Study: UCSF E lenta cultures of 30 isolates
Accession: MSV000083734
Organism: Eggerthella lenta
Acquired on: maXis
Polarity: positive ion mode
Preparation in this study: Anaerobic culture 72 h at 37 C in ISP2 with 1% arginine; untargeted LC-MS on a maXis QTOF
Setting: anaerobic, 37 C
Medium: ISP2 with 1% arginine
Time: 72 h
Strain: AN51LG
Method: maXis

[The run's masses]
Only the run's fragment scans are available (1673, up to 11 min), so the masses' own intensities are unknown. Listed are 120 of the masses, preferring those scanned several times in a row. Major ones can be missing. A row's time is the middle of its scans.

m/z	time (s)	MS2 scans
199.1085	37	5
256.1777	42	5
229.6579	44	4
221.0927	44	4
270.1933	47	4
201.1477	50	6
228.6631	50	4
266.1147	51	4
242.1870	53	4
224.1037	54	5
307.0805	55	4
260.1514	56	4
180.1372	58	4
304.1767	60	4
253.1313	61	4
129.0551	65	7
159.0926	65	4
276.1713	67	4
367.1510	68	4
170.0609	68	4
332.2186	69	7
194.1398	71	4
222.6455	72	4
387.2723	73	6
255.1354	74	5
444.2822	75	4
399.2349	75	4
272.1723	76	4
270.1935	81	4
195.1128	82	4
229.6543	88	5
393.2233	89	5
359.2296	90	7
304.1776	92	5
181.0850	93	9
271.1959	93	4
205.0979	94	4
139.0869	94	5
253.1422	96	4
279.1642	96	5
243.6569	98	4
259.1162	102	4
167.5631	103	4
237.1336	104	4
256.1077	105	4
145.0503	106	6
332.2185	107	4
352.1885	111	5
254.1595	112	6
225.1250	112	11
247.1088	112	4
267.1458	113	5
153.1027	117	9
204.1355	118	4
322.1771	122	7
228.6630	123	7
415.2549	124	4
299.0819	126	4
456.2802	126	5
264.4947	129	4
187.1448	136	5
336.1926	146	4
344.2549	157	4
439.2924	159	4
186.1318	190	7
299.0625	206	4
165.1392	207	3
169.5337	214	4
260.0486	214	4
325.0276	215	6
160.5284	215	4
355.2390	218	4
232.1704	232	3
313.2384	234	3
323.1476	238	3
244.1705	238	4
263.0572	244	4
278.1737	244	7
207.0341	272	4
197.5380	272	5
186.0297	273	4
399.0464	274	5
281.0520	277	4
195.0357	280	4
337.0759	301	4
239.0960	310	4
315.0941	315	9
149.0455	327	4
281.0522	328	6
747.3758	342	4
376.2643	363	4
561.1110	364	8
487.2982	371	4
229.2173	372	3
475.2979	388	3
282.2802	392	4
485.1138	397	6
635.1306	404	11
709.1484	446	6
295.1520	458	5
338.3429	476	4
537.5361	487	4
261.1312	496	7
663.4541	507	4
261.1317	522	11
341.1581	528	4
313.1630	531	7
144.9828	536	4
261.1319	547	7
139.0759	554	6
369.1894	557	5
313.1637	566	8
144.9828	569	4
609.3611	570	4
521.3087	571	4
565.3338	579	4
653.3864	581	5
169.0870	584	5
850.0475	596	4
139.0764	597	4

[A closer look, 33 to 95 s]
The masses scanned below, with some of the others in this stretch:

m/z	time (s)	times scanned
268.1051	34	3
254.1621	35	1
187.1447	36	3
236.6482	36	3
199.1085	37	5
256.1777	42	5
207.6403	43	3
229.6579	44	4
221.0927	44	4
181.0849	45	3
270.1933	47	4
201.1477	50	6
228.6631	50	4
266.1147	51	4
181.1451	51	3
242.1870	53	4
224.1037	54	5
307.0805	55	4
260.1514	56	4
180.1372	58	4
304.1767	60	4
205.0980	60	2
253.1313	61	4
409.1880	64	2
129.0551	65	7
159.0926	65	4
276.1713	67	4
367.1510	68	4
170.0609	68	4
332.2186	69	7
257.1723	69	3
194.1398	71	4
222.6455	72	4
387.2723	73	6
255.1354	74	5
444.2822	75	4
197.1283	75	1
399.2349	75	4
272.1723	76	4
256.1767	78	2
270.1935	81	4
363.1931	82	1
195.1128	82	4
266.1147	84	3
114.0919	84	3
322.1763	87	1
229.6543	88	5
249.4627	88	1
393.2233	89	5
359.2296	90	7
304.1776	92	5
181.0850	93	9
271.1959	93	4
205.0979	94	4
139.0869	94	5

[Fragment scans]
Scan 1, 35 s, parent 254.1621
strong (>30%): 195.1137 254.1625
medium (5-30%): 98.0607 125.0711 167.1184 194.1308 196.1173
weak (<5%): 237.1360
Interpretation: [M+H]+ of C11H19N5O2; a weak lead is Verpacamide A, NC(N)=NCCCC1NC(=O)C2CCCN2C1=O or something close to it. Class: Carboxylic acids and derivatives.
Peak assignments:
  98.0607 C5H8NO+
  125.0711 C6H9N2O+
  167.1184 C9H15N2O+ (C2H5N3O lost)
  194.1308 C10H16N3O+ (CH4N2O lost)
  195.1137 C10H15N2O2+ (CH5N3 lost)
  237.1360 C11H17N4O2+ (NH3 lost)
  254.1625 C11H20N5O2+ (precursor)

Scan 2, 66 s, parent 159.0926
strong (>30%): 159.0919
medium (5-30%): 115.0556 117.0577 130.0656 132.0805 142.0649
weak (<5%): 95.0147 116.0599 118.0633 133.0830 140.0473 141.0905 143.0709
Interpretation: Likely formula C10H10N2 ([M+H]+, ion C10H11N2+). Class: Indoles and derivatives.
Ranked candidates for C10H10N2 [M+H]+:
  1,2,3,4-tetrahydropyrrolo[2,3-b]indole, c1ccc2c3c([nH]c2c1)NCC3 0.39
  3-(aziridin-2-yl)-1H-indole, c1ccc2c(C3CN3)c[nH]c2c1 0.10
  2-(1H-indol-3-yl)ethanimine, N=CCc1c[nH]c2ccccc12 0.06
  other 0.45
Peak assignments:
  115.0556 C9H7+ (CH4N2 lost)
  117.0577 C8H7N+•
  130.0656 C9H8N+ (CH3N lost)
  132.0805 C9H10N+ (HCN lost)
  142.0649 C10H8N+ (NH3 lost)
  159.0919 C10H11N2+ (precursor)

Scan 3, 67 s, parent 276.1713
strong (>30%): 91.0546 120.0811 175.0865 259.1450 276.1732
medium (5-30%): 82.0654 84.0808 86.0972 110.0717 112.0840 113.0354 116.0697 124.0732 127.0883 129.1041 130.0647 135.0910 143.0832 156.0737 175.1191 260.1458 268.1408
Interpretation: The ion is C15H22N3O2+. Class: Carboxylic acids and derivatives.
Ranked candidates for C15H21N3O2 [M+H]+:
  3-(4-aminobutyl)-6-benzylpiperazine-2,5-dione, NCCCCC1NC(=O)C(Cc2ccccc2)NC1=O 0.41
  other 0.59
Peak assignments:
  82.0654 C5H8N+
  84.0808 C5H10N+
  86.0972 C5H12N+
  91.0546 C7H7+
  110.0717 C5H8N3+
  113.0354 C4H5N2O2+
  120.0811 C8H10N+
  130.0647 C9H8N+
  175.0865 C10H11N2O+
  259.1450 C15H19N2O2+ (NH3 lost)
  276.1732 C15H22N3O2+ (precursor)

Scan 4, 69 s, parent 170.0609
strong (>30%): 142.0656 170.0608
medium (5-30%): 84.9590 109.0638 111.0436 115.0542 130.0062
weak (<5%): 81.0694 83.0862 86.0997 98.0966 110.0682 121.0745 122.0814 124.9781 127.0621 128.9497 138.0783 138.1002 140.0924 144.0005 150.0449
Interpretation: Likely formula C11H7NO ([M+H]+, ion C11H8NO+).
Ranked candidates:
  Indoleacrylic acid, O=C(O)C=Cc1c[nH]c2ccccc12 as [M+H-H2O]+ 0.07
  5-ethynyl-1H-indole-3-carbaldehyde, C#Cc1ccc2[nH]cc(C=O)c2c1 as [M+H]+ 0.04
  other 0.89
Peak assignments:
  115.0542 C9H7+ (C2HNO lost)
  142.0656 C10H8N+ (CO lost)
  170.0608 C11H8NO+ (precursor)

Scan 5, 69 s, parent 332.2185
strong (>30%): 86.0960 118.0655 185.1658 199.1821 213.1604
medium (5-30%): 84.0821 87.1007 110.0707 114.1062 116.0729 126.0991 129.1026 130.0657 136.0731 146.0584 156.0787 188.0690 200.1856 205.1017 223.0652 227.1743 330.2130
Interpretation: Likely formula C15H29N3O5 ([M+H]+, ion C15H30N3O5+).
Peak assignments:
  84.0821 C5H10N+
  86.0960 C5H12N+
  118.0655 C8H8N+
  129.1026 C6H13N2O+
  130.0657 C9H8N+
  136.0731 C3H10N3O3+
  185.1658 C10H21N2O+
  199.1821 C11H23N2O+
  213.1604 C11H21N2O2+

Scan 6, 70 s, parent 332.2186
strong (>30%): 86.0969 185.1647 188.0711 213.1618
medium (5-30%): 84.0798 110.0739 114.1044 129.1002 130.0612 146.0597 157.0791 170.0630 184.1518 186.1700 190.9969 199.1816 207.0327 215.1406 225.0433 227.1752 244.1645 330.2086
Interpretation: Likely formula C15H29N3O5 ([M+H]+, ion C15H30N3O5+).
Peak assignments:
  86.0969 C5H12N+
  130.0612 C4H8N3O2+
  146.0597 C9H8NO+
  185.1647 C10H21N2O+
  199.1816 C11H23N2O+
  213.1618 C11H21N2O2+
  215.1406 C10H19N2O3+
  227.1752 C12H23N2O2+

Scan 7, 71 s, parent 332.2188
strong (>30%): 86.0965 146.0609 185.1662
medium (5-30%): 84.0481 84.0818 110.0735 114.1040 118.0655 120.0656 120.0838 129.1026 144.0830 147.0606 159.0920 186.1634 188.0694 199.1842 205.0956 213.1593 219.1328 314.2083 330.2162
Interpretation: Likely formula C15H29N3O5 ([M+H]+, ion C15H30N3O5+).
Peak assignments:
  84.0818 C5H10N+
  86.0965 C5H12N+
  118.0655 C8H8N+
  120.0656 C4H10NO3+
  129.1026 C6H13N2O+
  146.0609 C9H8NO+
  159.0920 C10H11N2+
  185.1662 C10H21N2O+
  213.1593 C11H21N2O2+
  314.2083 C15H28N3O4+ (H2O lost)

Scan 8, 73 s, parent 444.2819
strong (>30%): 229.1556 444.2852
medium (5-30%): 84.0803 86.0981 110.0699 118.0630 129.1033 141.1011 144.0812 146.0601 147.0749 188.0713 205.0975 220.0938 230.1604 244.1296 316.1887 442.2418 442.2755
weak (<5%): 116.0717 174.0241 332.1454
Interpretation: Likely formula C20H37N5O6 ([M+H]+, ion C20H38N5O6+).
Peak assignments:
  84.0803 C5H10N+
  116.0717 C5H10NO2+
  129.1033 C6H13N2O+
  144.0812 C10H10N+
  146.0601 C9H8NO+
  188.0713 C11H10NO2+
  205.0975 C11H13N2O2+
  220.0938 C7H14N3O5+
  229.1556 C11H21N2O3+
  244.1296 C10H18N3O4+
  316.1887 C14H26N3O5+
  444.2852 C20H38N5O6+ (precursor)

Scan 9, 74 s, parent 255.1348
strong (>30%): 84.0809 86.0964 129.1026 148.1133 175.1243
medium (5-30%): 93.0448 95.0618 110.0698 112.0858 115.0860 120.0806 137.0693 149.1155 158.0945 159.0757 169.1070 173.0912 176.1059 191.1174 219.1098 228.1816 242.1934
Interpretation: Best ion formula, uncertain: C12H19N2O4+.
Ranked candidates for C12H18N2O4 [M+H]+:
  pyrraline, NC(CCCCn1c(C=O)ccc1CO)C(=O)O 0.21
  other 0.79
Peak assignments:
  84.0809 C5H10N+
  86.0964 C5H12N+
  93.0448 C5H5N2+
  95.0618 C5H7N2+
  115.0860 C5H11N2O+
  120.0806 C8H10N+
  129.1026 C6H13N2O+
  148.1133 C10H14N+
  175.1243 C11H15N2+ (CH4O4 lost)

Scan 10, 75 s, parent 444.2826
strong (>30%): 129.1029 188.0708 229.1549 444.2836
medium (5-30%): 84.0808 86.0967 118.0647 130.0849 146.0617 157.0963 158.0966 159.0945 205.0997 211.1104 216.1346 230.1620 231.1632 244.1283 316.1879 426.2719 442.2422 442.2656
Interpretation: Likely formula C20H37N5O6 ([M+H]+, ion C20H38N5O6+).
Peak assignments:
  84.0808 C5H10N+
  86.0967 C5H12N+
  118.0647 C8H8N+
  129.1029 C6H13N2O+
  158.0966 C11H12N+
  188.0708 C11H10NO2+
  216.1346 C9H18N3O3+
  229.1549 C11H21N2O3+
  230.1620 C9H20N5O2+
  316.1879 C14H26N3O5+
  426.2719 C20H36N5O5+ (H2O lost)
  444.2836 C20H38N5O6+ (precursor)

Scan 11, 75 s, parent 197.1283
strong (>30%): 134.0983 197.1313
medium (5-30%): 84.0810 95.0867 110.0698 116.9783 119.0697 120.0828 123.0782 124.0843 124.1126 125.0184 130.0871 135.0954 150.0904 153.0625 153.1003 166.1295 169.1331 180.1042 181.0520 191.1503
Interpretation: Precursor loses CO to 169.1331. Fragments with one fitting formula: 130.0871 C6H12NO2+, 124.1126 C8H14N+, 95.0867 C7H11+, 84.0810 C5H10N+. No confident formula. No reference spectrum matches.

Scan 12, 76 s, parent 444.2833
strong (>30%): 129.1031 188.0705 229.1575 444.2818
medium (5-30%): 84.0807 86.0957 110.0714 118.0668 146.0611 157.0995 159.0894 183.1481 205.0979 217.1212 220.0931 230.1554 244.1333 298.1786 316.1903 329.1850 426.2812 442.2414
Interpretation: Likely formula C20H37N5O6 ([M+H]+, ion C20H38N5O6+).
Peak assignments:
  84.0807 C5H10N+
  110.0714 C5H8N3+
  129.1031 C6H13N2O+
  146.0611 C9H8NO+
  188.0705 C11H10NO2+
  205.0979 C11H13N2O2+
  217.1212 C12H15N3O+•
  220.0931 C7H14N3O5+
  229.1575 C14H19N3+•
  230.1554 C15H20NO+
  244.1333 C15H18NO2+
  444.2818 C20H38N5O6+ (precursor)

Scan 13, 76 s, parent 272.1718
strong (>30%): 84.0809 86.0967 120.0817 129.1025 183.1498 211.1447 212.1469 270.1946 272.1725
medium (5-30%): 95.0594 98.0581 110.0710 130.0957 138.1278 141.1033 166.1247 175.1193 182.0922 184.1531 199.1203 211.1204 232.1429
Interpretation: Likely formula C11H21N5O3 ([M+H]+, ion C11H22N5O3+). A better scan would help confirm this.
Peak assignments:
  84.0809 C5H10N+
  86.0967 C5H12N+
  110.0710 C5H8N3+
  120.0817 C8H10N+
  129.1025 C6H13N2O+
  138.1278 C9H16N+
  141.1033 C7H13N2O+
  175.1193 C6H15N4O2+ (C5H7NO lost)
  182.0922 C8H12N3O2+ (C3H10N2O lost)
  183.1498 C10H19N2O+ (CH3N3O2 lost)
  199.1203 C8H15N4O2+ (C3H7NO lost)
  211.1204 C9H15N4O2+ (C2H7NO lost)
  272.1725 C11H22N5O3+ (precursor)

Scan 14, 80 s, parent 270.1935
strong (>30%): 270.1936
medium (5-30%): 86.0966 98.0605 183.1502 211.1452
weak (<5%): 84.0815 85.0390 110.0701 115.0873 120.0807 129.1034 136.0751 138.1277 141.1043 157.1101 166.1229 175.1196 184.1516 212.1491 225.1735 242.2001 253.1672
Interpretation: Likely formula C12H23N5O2 ([M+H]+, ion C12H24N5O2+). Class: Carboxylic acids and derivatives.
Ranked candidates for C12H23N5O2 [M+H]+:
  cyclo(L-Leu-Arg), CC(C)CC1NC(=O)C(CCCNC(=N)N)NC1=O 0.44
  CCC(C)C1NC(=O)C(CCCNC(=N)N)NC1=O (in silico) 0.07
  other 0.49
Peak assignments:
  84.0815 C5H10N+
  86.0966 C5H12N+
  98.0605 C5H8NO+
  115.0873 C5H11N2O+
  120.0807 C8H10N+
  129.1034 C6H13N2O+
  138.1277 C9H16N+
  166.1229 C10H16NO+
  175.1196 C6H15N4O2+ (C6H9N lost)
  183.1502 C10H19N2O+ (C2H5N3O lost)
  211.1452 C11H19N2O2+ (CH5N3 lost)
  253.1672 C12H21N4O2+ (NH3 lost)
  270.1936 C12H24N5O2+ (precursor)

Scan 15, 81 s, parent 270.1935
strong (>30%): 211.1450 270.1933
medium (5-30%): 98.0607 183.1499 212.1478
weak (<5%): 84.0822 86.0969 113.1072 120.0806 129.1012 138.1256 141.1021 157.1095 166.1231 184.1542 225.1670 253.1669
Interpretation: Likely formula C12H23N5O2 ([M+H]+, ion C12H24N5O2+). Class: Carboxylic acids and derivatives.
Ranked candidates for C12H23N5O2 [M+H]+:
  cyclo(L-Leu-Arg), CC(C)CC1NC(=O)C(CCCNC(=N)N)NC1=O 0.44
  CCC(C)C1NC(=O)C(CCCNC(=N)N)NC1=O (in silico) 0.07
  other 0.49
Peak assignments:
  86.0969 C5H12N+
  98.0607 C5H8NO+
  113.1072 C6H13N2+
  120.0806 C8H10N+
  141.1021 C7H13N2O+
  157.1095 C6H13N4O+
  166.1231 C10H16NO+
  183.1499 C10H19N2O+ (C2H5N3O lost)
  211.1450 C11H19N2O2+ (CH5N3 lost)
  253.1669 C12H21N4O2+ (NH3 lost)
  270.1933 C12H24N5O2+ (precursor)

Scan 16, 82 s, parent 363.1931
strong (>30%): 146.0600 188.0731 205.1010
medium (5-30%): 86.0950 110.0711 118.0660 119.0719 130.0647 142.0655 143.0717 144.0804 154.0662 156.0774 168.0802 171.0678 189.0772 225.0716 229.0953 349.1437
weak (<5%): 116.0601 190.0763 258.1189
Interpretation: Likely formula C19H26N2O5 ([M+H]+, ion C19H27N2O5+).
Peak assignments:
  118.0660 C8H8N+
  130.0647 C9H8N+
  142.0655 C10H8N+
  143.0717 C7H11O3+
  144.0804 C10H10N+
  146.0600 C9H8NO+
  154.0662 C11H8N+
  205.1010 C16H13+

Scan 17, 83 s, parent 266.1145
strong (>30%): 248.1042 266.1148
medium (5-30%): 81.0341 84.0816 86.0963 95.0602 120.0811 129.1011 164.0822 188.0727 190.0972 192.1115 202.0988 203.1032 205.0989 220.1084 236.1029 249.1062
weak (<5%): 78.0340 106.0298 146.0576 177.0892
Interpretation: Likely formula C12H15N3O4 ([M+H]+, ion C12H16N3O4+).
Peak assignments:
  78.0340 C5H4N+
  81.0341 C5H5O+
  84.0816 C5H10N+
  86.0963 C5H12N+
  95.0602 C5H7N2+
  106.0298 C6H4NO+
  120.0811 C8H10N+
  164.0822 C8H10N3O+
  190.0972 C10H12N3O+ (C2H4O3 lost)
  202.0988 C11H12N3O+ (CH2O2 + H2O lost)
  205.0989 C11H13N2O2+ (CH3NO2 lost)
  220.1084 C11H14N3O2+ (CH2O2 lost)
  236.1029 C11H14N3O3+ (CH2O lost)
  248.1042 C12H14N3O3+ (H2O lost)
  266.1148 C12H16N3O4+ (precursor)

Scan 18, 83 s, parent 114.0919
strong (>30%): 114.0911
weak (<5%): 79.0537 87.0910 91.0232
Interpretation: Best ion formula, uncertain: C6H12NO+.

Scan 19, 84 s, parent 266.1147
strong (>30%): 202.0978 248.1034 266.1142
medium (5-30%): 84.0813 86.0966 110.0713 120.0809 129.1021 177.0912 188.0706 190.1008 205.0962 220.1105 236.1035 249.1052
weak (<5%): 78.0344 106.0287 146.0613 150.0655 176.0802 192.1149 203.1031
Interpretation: Likely formula C12H15N3O4 ([M+H]+, ion C12H16N3O4+).
Peak assignments:
  78.0344 C5H4N+
  84.0813 C5H10N+
  86.0966 C5H12N+
  106.0287 C6H4NO+
  110.0713 C5H8N3+
  120.0809 C8H10N+
  129.1021 C6H13N2O+
  146.0613 C9H8NO+
  177.0912 C11H13O2+ (CH3N3O2 lost)
  188.0706 C11H10NO2+ (CH6N2O2 lost)
  202.0978 C11H12N3O+ (CH2O2 + H2O lost)
  236.1035 C11H14N3O3+ (CH2O lost)
  248.1034 C12H14N3O3+ (H2O lost)
  266.1142 C12H16N3O4+ (precursor)

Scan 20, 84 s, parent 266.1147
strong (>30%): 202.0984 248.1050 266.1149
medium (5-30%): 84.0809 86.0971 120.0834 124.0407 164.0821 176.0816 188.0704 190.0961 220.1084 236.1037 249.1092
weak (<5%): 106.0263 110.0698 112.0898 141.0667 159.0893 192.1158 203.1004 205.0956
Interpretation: Likely formula C12H15N3O4 ([M+H]+, ion C12H16N3O4+).
Peak assignments:
  84.0809 C5H10N+
  86.0971 C5H12N+
  124.0407 C6H6NO2+
  141.0667 C6H9N2O2+
  164.0821 C8H10N3O+
  176.0816 C9H10N3O+ (C3H6O3 lost)
  188.0704 C11H10NO2+ (CH6N2O2 lost)
  202.0984 C11H12N3O+ (CH2O2 + H2O lost)
  220.1084 C11H14N3O2+ (CH2O2 lost)
  236.1037 C11H14N3O3+ (CH2O lost)
  248.1050 C12H14N3O3+ (H2O lost)
  266.1149 C12H16N3O4+ (precursor)

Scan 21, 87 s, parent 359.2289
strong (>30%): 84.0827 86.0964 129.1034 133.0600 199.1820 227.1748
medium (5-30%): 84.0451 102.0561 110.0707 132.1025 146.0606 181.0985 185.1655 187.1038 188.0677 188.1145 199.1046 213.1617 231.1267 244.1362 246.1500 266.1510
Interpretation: Likely formula C16H30N4O5 ([M+H]+, ion C16H31N4O5+). Class: Polypeptides. A better scan would help confirm this.
Ranked candidates for C16H30N4O5 [M+H]+:
  Ile-Leu-Asn, CCC(C)C(N)C(=O)NC(CC(C)C)C(=O)NC(CC(N)=O)C(=O)O 0.05
  Leu-Ile-Asn, CCC(C)C(NC(=O)C(N)CC(C)C)C(=O)NC(CC(N)=O)C(=O)O 0.04
  Leu-Leu-Asn, CC(C)CC(N)C(=O)NC(CC(C)C)C(=O)NC(CC(N)=O)C(=O)O 0.04
  Ile-Ile-Asn, CCC(C)C(N)C(=O)NC(C(=O)NC(CC(N)=O)C(=O)O)C(C)CC 0.03
  other 0.84
Peak assignments:
  84.0451 C4H6NO+
  86.0964 C5H12N+
  102.0561 C4H8NO2+
  110.0707 C5H8N3+
  129.1034 C6H13N2O+
  132.1025 C6H14NO2+
  146.0606 C9H8NO+
  181.0985 C9H13N2O2+
  185.1655 C10H21N2O+
  188.0677 C6H10N3O4+
  199.1046 C4H15N4O5+
  199.1820 C11H23N2O+
  213.1617 C11H21N2O2+
  231.1267 C14H17NO2+•
  246.1500 C15H20NO2+
  266.1510 C13H20N3O3+

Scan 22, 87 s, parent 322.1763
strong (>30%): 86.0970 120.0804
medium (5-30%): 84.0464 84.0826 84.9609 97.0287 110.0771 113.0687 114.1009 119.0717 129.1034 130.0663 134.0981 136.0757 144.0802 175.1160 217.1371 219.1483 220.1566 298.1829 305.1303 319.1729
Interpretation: Likely formula C16H23N3O4 ([M+H]+, ion C16H24N3O4+). Class: Carboxylic acids and derivatives.
Peak assignments:
  86.0970 C5H12N+
  97.0287 C5H5O2+
  119.0717 C5H11O3+
  120.0804 C8H10N+
  129.1034 C6H13N2O+
  130.0663 C9H8N+
  136.0757 C8H10NO+

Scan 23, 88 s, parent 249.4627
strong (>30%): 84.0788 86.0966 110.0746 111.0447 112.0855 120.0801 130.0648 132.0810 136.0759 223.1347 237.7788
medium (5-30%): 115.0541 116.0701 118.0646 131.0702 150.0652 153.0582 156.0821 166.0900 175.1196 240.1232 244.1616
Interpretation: No confident formula. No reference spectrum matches.

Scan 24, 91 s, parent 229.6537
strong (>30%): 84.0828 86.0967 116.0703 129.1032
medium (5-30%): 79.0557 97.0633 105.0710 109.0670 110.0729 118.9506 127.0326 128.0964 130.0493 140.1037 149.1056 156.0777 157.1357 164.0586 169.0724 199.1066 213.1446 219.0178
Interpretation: No confident formula. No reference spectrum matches.

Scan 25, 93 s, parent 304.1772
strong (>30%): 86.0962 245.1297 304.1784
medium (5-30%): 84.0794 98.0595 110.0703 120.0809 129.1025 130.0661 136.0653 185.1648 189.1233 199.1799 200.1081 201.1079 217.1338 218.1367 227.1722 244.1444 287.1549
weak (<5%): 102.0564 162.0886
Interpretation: [M+H]+ of C15H21N5O2; a weak lead is N=C(N)NCCCC1NC(=O)C(Cc2ccccc2)NC1=O or something close to it.
Peak assignments:
  86.0962 C5H12N+
  102.0564 C4H8NO2+
  120.0809 C8H10N+
  129.1025 C6H13N2O+
  130.0661 C9H8N+
  200.1081 C13H14NO+
  217.1338 C13H17N2O+ (C2H5N3O lost)
  244.1444 C14H18N3O+ (CH4N2O lost)
  245.1297 C14H17N2O2+ (CH5N3 lost)
  304.1784 C15H22N5O2+ (precursor)

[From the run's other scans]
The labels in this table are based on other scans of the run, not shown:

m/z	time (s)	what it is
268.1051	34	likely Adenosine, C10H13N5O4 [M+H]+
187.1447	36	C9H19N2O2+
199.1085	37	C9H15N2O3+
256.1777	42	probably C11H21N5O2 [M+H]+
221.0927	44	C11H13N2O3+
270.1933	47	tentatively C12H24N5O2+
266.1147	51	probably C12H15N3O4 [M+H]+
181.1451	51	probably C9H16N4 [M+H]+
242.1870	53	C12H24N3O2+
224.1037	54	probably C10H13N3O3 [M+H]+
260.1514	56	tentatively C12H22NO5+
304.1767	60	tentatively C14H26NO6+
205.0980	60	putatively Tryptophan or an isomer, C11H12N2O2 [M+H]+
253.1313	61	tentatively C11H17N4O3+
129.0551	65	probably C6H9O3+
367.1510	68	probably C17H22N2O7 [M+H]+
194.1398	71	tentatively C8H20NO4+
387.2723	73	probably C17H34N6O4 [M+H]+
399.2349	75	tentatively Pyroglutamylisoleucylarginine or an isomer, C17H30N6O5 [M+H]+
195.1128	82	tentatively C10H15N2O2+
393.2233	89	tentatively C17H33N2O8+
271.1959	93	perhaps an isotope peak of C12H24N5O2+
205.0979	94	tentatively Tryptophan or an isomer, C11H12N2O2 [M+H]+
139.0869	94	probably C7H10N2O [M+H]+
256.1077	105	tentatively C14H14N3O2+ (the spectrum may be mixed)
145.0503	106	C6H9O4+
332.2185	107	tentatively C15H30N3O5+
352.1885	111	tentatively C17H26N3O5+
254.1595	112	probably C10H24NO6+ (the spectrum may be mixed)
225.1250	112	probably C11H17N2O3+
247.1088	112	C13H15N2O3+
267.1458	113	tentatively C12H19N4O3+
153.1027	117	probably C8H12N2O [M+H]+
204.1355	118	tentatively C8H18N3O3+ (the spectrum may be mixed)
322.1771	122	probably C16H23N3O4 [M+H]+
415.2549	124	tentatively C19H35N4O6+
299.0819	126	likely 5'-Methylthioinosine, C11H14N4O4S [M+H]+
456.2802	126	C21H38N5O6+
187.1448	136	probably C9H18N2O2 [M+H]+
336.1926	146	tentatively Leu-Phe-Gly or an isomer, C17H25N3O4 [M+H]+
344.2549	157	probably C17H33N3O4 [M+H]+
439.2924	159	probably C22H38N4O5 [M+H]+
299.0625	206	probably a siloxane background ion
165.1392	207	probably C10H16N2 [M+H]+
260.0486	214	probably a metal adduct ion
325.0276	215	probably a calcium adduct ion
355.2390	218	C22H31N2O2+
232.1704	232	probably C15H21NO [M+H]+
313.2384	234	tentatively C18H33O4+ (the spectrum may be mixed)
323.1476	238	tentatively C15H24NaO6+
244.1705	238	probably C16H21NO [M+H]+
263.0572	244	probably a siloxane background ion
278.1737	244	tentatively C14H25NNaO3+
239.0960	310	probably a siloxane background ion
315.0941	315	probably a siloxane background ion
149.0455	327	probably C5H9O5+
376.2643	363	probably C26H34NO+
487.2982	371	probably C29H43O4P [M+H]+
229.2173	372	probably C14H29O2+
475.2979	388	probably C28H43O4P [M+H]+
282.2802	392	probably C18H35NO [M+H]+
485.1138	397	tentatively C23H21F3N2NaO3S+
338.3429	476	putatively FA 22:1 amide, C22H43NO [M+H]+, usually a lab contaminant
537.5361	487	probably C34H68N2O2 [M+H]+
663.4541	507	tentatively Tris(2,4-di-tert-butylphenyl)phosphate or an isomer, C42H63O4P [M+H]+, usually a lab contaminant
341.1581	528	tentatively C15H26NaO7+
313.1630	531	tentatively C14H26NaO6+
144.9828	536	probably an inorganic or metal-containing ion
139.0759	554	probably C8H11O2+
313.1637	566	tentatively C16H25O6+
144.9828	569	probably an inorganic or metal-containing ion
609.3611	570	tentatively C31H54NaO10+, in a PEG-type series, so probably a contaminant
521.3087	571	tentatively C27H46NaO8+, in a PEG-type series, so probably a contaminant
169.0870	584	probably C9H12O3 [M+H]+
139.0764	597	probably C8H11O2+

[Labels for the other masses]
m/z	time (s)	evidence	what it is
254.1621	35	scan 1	tentatively Verpacamide A or an isomer, C11H19N5O2 [M+H]+
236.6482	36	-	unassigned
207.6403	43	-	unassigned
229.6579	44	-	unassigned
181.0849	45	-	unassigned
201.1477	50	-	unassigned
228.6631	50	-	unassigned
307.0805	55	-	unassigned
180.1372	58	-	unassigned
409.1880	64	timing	probably [2M+H]+ of the molecule that gives 205.0980 (putatively Tryptophan or an isomer)
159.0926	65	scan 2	probably C10H10N2 [M+H]+
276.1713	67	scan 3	C15H22N3O2+
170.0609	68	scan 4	probably C11H7NO [M+H]+
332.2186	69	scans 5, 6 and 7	probably C15H29N3O5 [M+H]+
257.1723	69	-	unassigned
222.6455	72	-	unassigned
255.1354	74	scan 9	tentatively C12H19N2O4+
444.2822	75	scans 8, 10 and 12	probably C20H37N5O6 [M+H]+
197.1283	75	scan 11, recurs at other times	unassigned (perhaps background, or a peak's tail)
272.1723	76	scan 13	probably C11H21N5O3 [M+H]+
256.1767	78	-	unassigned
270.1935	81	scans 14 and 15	probably C12H23N5O2 [M+H]+
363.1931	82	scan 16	probably C19H26N2O5 [M+H]+
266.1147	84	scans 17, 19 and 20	probably C12H15N3O4 [M+H]+
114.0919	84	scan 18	tentatively C6H12NO+
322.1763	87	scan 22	probably C16H23N3O4 [M+H]+
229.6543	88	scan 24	unassigned
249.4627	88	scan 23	unassigned
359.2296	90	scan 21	probably C16H30N4O5 [M+H]+
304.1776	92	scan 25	tentatively N=C(N)NCCCC1NC(=O)C(Cc2ccccc2)NC1=O or an isomer, C15H21N5O2 [M+H]+
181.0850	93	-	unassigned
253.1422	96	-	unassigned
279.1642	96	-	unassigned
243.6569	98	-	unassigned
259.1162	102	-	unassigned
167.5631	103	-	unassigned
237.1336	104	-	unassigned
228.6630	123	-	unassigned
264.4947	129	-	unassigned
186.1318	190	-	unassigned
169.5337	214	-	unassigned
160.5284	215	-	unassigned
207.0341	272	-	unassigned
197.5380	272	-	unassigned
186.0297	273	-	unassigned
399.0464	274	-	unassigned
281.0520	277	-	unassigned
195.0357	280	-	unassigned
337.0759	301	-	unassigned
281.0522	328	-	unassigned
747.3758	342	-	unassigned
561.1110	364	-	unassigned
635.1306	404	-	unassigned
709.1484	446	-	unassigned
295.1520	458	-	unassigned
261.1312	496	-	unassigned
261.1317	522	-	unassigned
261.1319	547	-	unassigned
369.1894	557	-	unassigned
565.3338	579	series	likely a PEG-type polymer or detergent, one of a series with steps of C2H4O
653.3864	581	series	likely a PEG-type polymer or detergent, one of a series with steps of C2H4O
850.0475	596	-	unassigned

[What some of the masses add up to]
- At 60 s, 2 masses probably come from one molecule, putatively Tryptophan or an isomer (C11H12N2O2): 205.0980 [M+H]+ and 409.1880 [2M+H]+.